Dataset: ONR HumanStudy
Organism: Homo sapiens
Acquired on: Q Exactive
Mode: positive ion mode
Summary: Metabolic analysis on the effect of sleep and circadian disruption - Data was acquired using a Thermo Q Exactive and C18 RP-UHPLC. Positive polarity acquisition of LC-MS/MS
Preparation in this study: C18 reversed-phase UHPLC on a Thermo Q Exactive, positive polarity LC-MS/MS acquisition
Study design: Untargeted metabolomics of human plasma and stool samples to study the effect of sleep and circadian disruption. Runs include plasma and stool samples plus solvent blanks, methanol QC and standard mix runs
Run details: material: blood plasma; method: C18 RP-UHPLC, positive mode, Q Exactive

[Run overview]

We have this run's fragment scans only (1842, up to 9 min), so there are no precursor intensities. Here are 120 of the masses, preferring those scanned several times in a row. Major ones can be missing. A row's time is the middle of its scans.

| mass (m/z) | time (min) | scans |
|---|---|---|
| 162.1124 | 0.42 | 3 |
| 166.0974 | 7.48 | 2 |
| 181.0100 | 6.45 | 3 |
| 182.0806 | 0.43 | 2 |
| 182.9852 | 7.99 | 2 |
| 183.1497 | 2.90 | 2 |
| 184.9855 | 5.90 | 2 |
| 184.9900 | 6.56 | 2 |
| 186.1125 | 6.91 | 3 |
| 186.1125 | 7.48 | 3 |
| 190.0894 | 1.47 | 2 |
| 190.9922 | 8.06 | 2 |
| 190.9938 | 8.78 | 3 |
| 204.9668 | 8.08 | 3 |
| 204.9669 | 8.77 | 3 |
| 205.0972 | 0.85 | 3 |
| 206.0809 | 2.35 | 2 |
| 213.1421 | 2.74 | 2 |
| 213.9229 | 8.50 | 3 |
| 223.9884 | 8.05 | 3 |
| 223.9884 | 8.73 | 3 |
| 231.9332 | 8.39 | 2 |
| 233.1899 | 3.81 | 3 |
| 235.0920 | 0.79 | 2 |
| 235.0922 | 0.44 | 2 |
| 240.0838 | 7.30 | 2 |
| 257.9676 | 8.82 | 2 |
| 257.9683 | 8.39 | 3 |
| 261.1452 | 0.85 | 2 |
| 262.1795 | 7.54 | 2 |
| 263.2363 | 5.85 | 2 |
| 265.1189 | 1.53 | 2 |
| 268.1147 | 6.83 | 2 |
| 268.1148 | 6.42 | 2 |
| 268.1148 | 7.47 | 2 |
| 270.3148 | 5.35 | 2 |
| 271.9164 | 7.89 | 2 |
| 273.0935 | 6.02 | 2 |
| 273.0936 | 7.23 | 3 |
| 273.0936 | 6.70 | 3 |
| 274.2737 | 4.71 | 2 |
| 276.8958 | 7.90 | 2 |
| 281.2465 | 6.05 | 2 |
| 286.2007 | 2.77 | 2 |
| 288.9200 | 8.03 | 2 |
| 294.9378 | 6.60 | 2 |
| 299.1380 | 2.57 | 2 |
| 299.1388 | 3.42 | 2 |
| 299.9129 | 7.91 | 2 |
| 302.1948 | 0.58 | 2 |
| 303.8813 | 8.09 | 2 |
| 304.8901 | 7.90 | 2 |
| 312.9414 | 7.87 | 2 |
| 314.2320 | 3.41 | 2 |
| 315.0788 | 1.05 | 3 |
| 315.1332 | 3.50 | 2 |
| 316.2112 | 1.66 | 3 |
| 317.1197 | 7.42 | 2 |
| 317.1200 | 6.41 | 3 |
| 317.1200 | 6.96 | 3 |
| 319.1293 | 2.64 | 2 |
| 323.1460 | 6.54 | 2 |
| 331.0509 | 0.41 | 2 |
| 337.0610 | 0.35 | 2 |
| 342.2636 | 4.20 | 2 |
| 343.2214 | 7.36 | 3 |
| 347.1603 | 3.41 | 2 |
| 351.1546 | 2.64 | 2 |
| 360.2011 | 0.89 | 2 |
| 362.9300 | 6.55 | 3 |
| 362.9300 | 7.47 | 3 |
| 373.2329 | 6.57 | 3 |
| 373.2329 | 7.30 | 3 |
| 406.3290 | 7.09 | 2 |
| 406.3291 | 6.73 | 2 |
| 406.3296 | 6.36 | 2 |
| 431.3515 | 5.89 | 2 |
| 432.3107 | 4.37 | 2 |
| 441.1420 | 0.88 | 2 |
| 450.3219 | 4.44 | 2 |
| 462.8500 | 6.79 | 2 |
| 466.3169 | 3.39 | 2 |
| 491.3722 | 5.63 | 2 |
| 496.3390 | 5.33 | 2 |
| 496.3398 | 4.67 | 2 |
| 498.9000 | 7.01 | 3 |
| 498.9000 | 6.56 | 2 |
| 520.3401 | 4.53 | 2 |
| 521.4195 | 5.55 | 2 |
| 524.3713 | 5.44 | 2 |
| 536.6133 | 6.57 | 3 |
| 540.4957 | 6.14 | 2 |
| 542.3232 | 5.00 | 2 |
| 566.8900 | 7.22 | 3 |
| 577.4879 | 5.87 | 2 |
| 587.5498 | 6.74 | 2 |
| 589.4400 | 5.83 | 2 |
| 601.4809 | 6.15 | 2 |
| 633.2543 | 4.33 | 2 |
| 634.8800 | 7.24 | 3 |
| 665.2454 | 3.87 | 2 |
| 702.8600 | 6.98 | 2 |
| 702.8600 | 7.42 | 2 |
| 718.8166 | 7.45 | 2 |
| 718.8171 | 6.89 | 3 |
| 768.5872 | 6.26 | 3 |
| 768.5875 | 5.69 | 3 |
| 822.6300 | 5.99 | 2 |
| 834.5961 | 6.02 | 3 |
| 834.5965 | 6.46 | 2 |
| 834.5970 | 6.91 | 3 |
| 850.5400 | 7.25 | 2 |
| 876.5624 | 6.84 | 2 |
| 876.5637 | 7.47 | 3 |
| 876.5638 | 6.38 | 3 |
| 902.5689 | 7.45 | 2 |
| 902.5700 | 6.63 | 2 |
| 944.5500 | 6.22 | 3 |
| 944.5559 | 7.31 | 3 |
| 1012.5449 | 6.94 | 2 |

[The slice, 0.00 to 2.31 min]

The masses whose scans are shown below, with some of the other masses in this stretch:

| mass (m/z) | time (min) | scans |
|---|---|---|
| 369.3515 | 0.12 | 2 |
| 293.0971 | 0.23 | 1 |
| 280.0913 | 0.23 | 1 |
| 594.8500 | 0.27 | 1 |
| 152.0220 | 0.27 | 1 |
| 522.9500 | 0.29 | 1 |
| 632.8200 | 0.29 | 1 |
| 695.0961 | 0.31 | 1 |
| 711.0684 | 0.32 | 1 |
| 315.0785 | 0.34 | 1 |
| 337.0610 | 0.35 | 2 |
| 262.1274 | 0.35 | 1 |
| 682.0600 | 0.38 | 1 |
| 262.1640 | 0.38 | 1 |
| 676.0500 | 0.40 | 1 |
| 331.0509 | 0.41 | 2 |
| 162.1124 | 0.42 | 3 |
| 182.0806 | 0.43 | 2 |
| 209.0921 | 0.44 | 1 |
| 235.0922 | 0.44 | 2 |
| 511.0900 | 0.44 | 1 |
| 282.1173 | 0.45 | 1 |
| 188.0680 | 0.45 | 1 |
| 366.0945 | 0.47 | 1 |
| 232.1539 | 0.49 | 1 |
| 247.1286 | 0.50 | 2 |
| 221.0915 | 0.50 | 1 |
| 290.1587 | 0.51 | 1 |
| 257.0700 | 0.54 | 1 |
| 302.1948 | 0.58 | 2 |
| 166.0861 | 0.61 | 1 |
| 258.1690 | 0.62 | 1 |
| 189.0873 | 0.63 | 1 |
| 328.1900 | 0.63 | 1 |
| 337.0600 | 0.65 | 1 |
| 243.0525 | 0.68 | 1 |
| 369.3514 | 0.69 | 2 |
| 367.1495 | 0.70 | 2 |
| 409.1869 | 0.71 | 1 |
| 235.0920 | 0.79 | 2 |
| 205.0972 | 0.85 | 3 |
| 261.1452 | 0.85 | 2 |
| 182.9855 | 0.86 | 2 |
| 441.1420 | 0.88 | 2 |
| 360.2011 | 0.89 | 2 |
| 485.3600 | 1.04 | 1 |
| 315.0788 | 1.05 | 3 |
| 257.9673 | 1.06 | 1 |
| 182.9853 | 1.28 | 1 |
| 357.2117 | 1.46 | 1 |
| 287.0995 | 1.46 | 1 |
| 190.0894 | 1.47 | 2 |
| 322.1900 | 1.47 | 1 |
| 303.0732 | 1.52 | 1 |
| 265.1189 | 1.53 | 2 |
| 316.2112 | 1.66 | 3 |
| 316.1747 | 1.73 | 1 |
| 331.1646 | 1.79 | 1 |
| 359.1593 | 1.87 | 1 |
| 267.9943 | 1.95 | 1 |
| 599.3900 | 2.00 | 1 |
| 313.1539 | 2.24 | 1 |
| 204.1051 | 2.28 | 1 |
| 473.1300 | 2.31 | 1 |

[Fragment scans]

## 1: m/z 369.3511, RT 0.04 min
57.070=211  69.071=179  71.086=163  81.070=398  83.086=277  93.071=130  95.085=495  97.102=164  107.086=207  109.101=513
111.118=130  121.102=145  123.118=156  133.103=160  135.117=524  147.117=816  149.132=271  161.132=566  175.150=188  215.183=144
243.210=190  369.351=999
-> Assigned product ions: 161.132 C12H17+, 147.117 C11H15+. The ion is C27H45+. Estimated probability 1.00. Class: Steroids and steroid derivatives.

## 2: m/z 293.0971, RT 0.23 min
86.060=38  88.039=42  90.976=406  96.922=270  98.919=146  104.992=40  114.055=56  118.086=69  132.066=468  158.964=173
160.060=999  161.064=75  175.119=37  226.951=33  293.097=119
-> EDTA, O=C(O)CN(CCN(CC(=O)O)CC(=O)O)CC(=O)O or a close isomer (C10H16N2O8, [M+H]+). Estimated probability 0.96. Class: Carboxylic acids and derivatives.
Possible structures for C10H16N2O8 [M+H]+ (probability): 45% EDTA, O=C(O)CN(CCN(CC(=O)O)CC(=O)O)CC(=O)O; 55% none of these

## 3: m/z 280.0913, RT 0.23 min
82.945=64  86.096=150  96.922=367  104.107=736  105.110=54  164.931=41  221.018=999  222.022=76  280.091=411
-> [M+Na]+ of C8H20NO6P: Glycero-3-phosphocholine, C[N+](C)(C)CCOP(=O)([O-])OCC(O)CO. Estimated probability 0.95. Class: Glycerophospholipids.
Possible structures for C8H20NO6P [M+Na]+ (probability): 95% Glycero-3-phosphocholine, C[N+](C)(C)CCOP(=O)([O-])OCC(O)CO; 5% none of these

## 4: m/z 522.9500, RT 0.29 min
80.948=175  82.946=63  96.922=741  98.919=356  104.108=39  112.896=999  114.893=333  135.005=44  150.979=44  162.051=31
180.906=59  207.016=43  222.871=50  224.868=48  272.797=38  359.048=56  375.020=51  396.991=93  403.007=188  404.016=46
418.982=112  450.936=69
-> Reads as inorganic or metal-containing ion. Estimated probability 0.80.

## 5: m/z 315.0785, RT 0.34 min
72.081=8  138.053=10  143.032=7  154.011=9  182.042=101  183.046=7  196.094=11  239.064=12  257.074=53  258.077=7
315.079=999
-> Neutral formula C10H16N2O8 ([M+Na]+); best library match EDTA, SMILES O=C(O)CN(CCN(CC(=O)O)CC(=O)O)CC(=O)O. A positional isomer or stereoisomer could give the same spectrum. (Carboxylic acids and derivatives)

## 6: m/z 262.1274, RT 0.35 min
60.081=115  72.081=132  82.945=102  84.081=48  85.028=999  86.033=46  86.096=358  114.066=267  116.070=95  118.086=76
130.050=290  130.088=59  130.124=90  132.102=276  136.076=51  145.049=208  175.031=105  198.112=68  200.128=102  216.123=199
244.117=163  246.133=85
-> Assigned product ions: 132.102 C6H14NO2+, 130.050 C5H8NO3+, 86.096 C5H12N+, 85.028 C4H5O2+. Level 3: CAR 4:1;O2 | C11H19NO6 | [M+H]+. The places of the oxygens and of any double bond are not determined.

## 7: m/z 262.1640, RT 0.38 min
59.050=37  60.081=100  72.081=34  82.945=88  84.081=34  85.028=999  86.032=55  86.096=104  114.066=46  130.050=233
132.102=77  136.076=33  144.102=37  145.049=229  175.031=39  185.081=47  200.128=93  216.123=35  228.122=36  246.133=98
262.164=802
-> Fragment formulas: 130.050 C5H8NO3+, 85.028 C4H5O2+. Lipid: CAR 5:0;O (C12H23NO5, [M+H]+). The places of the oxygens and of any double bond are not determined.

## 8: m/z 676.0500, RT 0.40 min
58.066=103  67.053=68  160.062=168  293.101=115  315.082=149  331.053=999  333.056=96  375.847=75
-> Low-mass fragments fit 67.053 C5H7+, 58.066 C3H8N+.

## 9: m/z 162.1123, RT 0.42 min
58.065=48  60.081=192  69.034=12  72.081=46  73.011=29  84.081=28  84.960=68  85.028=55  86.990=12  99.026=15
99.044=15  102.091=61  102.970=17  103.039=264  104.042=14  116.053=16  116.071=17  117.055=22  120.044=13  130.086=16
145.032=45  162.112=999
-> The ion is C7H16NO3+. Estimated probability 1.00. Class: Organonitrogen compounds.

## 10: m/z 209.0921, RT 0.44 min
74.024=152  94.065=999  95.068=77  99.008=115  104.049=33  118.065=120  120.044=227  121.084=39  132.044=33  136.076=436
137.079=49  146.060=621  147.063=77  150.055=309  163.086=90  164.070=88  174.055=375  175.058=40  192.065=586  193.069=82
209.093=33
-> Putatively Kynurenine (C10H12N2O3, [M+H]+): C(=O)(CC(N)C(=O)O)c1ccccc1N No standard was run, so an isomer is possible. Belongs to Organic oxygen compounds > Organooxygen compounds.

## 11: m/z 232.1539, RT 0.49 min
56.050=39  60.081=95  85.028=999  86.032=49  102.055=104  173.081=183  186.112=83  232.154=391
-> C11H21NO4, seen as [M+H]+: CAR 4:0. Belongs to acylcarnitine.

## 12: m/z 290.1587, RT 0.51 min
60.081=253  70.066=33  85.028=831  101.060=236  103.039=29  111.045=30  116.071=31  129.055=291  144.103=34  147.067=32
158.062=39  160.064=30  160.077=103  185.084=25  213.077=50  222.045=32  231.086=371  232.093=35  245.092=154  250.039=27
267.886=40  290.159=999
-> Lipid: CAR 6:1;O2 (C13H23NO6, [M+H]+).

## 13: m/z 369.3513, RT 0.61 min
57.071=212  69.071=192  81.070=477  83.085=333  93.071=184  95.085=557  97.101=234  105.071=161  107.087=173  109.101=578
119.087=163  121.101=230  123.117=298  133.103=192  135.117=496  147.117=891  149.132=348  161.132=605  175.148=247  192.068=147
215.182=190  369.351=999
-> The ion is C27H45+. Estimated probability 1.00. Class: Steroids and steroid derivatives.

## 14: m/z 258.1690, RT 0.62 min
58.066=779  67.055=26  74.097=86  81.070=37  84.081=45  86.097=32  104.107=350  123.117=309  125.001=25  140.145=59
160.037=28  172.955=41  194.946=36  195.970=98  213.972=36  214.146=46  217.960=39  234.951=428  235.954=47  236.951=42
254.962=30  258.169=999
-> Ion C13H24NO4+, likely [M+H]+ of C13H23NO4; structure open. Estimated probability 0.95.
Possible structures for C13H23NO4 [M+H]+ (probability): 45% 4-oxo-4-(2,2,6,6-tetramethylpiperidin-4-yl)oxybutanoic acid, CC1(C)CC(OC(=O)CCC(=O)O)CC(C)(C)N1; 16% COC(=O)CC(=O)OC1CC(C)(C)NC(C)(C)C1; 39% none of these

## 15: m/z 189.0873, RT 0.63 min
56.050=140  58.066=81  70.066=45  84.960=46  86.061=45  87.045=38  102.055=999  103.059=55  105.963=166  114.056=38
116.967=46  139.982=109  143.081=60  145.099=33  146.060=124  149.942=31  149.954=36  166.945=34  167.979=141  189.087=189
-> The ion is C7H13N2O4+. Estimated probability 0.98. Class: Carboxylic acids and derivatives.

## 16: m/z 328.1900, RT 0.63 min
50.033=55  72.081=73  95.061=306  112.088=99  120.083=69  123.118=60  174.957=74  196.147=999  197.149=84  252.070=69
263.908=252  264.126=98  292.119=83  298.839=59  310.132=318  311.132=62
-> Precursor loses C5H8O4 to 196.147. Low-mass fragments fit 95.061 C5H7N2+, 72.081 C4H10N+.

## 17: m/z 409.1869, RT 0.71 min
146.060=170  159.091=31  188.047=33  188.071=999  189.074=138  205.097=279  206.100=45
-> Assigned ions: 205.097 C11H13N2O2+, 188.071 C11H10NO2+, 146.060 C9H8NO+. The ion is C22H25N4O4+. Estimated probability 0.99. Class: Indoles and derivatives.

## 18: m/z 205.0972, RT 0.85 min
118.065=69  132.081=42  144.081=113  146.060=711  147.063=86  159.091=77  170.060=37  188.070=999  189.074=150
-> Assigned product ions: 188.070 C11H10NO2+, 159.091 C10H11N2+, 146.060 C9H8NO+, 144.081 C10H10N+, 132.081 C9H10N+, 118.065 C8H8N+. Level 2: Tryptophan | C11H12N2O2 | [M+H]+ | NC(Cc1c[nH]c2ccccc12)C(=O)O The isomer O=C(O)CNCc1c[nH]c2ccccc12 fits about as well. (Indoles and derivatives)

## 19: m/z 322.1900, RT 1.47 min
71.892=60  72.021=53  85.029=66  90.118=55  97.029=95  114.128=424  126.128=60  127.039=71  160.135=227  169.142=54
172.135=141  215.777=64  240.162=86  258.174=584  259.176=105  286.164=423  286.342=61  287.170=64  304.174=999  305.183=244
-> Precursor loses CH2O2 + H2O to 258.174. Low-mass fragments fit 126.128 C8H16N+, 114.128 C7H16N+, 97.029 C5H5O2+, 85.029 C4H5O2+.

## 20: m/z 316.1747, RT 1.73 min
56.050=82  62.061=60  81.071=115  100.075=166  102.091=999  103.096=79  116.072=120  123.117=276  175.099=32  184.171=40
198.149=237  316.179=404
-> Ion C15H26NO6+, likely [M+H]+ of C15H25NO6; structure open. Estimated probability 0.94.
Possible structures for C15H25NO6 [M+H]+ (probability): 17% CC1(C)CC(OC(=O)CCC(=O)O)CC(C)(C)N1CC(=O)O (in silico); 5% C=CC(=O)OCCOC(=O)OC1CC(C)(C)N(O)C(C)(C)C1; 78% none of these

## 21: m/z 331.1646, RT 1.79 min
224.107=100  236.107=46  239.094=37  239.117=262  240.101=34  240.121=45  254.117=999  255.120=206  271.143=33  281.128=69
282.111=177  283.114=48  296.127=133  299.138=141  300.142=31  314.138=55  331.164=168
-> Ion C18H23N2O4+, likely [M+H]+ of C18H22N2O4; structure open. Estimated probability 0.82.

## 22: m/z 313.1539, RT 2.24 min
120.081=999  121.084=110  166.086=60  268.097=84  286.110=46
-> Phe-Phe, NC(Cc1ccccc1)C(=O)NC(Cc1ccccc1)C(=O)O or a close isomer (C18H20N2O3, [M+H]+). Estimated probability 0.94. Class: Carboxylic acids and derivatives.

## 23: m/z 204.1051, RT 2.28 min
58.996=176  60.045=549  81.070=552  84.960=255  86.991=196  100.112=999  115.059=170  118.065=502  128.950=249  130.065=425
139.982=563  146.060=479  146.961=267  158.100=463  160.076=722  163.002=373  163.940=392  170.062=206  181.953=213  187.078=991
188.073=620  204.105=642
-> Ion C9H18NO2S+, likely [M+H]+ of C9H17NO2S; structure open. Estimated probability 0.94. Class: Carboxylic acids and derivatives.
Possible structures for C9H17NO2S [M+H]+ (probability): 50% 2-pentyl-1,3-thiazolidine-4-carboxylic acid, CCCCCC1NC(C(=O)O)CS1; 7% 2-pentan-2-yl-1,3-thiazolidine-4-carboxylic acid, CCCC(C)C1NC(C(=O)O)CS1; 43% none of these

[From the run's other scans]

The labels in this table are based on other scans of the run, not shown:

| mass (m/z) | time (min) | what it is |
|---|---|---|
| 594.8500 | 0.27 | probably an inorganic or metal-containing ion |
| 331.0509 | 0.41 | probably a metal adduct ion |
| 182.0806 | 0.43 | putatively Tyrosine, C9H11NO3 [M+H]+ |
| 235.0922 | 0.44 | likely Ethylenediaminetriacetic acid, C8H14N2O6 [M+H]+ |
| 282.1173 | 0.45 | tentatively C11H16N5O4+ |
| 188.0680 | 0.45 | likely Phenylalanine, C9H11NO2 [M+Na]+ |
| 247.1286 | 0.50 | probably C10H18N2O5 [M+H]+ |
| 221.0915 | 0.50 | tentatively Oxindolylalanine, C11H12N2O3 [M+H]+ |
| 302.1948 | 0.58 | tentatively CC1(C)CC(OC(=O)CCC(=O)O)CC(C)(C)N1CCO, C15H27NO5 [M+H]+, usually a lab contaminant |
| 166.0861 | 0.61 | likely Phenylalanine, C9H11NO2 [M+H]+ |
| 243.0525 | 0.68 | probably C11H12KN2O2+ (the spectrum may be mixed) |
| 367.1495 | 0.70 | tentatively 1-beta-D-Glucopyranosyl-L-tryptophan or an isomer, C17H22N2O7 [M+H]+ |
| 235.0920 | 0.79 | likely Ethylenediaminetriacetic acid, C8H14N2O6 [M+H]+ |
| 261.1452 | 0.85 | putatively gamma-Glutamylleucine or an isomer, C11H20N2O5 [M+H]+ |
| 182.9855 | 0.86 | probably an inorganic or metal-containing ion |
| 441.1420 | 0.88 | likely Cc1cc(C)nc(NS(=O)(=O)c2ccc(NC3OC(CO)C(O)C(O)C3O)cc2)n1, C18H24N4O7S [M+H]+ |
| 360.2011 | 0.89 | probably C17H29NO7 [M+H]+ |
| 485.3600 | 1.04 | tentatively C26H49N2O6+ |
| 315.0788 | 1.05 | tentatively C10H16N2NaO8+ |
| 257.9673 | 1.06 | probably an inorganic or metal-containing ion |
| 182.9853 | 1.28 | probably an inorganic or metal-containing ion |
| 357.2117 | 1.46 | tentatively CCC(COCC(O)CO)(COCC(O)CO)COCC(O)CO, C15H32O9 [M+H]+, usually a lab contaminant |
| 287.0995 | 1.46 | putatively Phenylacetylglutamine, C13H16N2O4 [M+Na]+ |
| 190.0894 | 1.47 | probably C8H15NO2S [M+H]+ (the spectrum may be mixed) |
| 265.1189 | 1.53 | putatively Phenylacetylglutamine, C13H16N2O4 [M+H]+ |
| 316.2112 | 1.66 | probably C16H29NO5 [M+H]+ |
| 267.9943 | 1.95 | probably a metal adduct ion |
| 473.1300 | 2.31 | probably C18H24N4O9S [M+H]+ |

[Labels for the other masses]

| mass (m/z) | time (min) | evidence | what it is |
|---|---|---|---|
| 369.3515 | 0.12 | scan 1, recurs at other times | C27H45+ (perhaps background, or a peak's tail) |
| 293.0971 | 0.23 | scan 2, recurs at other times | EDTA or an isomer, C10H16N2O8 [M+H]+, usually a lab contaminant (perhaps background, or a peak's tail) |
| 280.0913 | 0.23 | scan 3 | Glycero-3-phosphocholine, C8H20NO6P [M+Na]+ |
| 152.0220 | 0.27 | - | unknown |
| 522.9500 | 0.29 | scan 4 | probably an inorganic or metal-containing ion |
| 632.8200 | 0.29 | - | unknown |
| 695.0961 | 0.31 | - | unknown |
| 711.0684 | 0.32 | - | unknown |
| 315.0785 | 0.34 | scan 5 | putatively EDTA, C10H16N2O8 [M+Na]+, usually a lab contaminant |
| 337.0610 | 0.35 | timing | probably [M+2Na-H]+ of the molecule that gives 315.0785 (putatively EDTA), usually a lab contaminant |
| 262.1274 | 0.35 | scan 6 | CAR 4:1;O2, C11H19NO6 [M+H]+ |
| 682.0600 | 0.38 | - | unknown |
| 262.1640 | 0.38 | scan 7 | CAR 5:0;O, C12H23NO5 [M+H]+ |
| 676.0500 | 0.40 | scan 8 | unknown |
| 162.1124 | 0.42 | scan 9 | C7H16NO3+ |
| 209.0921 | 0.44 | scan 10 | putatively Kynurenine, C10H12N2O3 [M+H]+ |
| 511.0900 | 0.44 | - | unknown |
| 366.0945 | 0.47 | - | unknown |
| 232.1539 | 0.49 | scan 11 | putatively CAR 4:0, C11H21NO4 [M+H]+ |
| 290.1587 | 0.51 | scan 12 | CAR 6:1;O2, C13H23NO6 [M+H]+ |
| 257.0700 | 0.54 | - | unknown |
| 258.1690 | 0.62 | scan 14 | probably C13H23NO4 [M+H]+ |
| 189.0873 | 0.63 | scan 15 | C7H13N2O4+ |
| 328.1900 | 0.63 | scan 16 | unknown |
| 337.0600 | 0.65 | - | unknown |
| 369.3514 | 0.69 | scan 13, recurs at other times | C27H45+ (perhaps background, or a peak's tail) |
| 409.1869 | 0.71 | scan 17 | C22H25N4O4+ |
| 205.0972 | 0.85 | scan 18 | putatively Tryptophan or an isomer, C11H12N2O2 [M+H]+ |
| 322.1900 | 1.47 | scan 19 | unknown |
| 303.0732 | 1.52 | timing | probably [M+K]+ of the molecule that gives 287.0995 (putatively Phenylacetylglutamine) |
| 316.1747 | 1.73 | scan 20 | probably C15H25NO6 [M+H]+ |
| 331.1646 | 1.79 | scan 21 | probably C18H22N2O4 [M+H]+ |
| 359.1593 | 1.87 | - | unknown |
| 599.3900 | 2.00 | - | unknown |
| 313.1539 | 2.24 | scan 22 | Phe-Phe or an isomer, C18H20N2O3 [M+H]+ |
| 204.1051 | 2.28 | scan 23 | probably C9H17NO2S [M+H]+ |

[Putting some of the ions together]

- At 0.34 min, 2 masses probably come from one molecule, putatively EDTA (C10H16N2O8), usually a lab contaminant: 315.0785 [M+Na]+ and 337.0610 [M+2Na-H]+.
- At 1.46 min, 2 masses probably come from one molecule, putatively Phenylacetylglutamine (C13H16N2O4): 287.0995 [M+Na]+ and 303.0732 [M+K]+.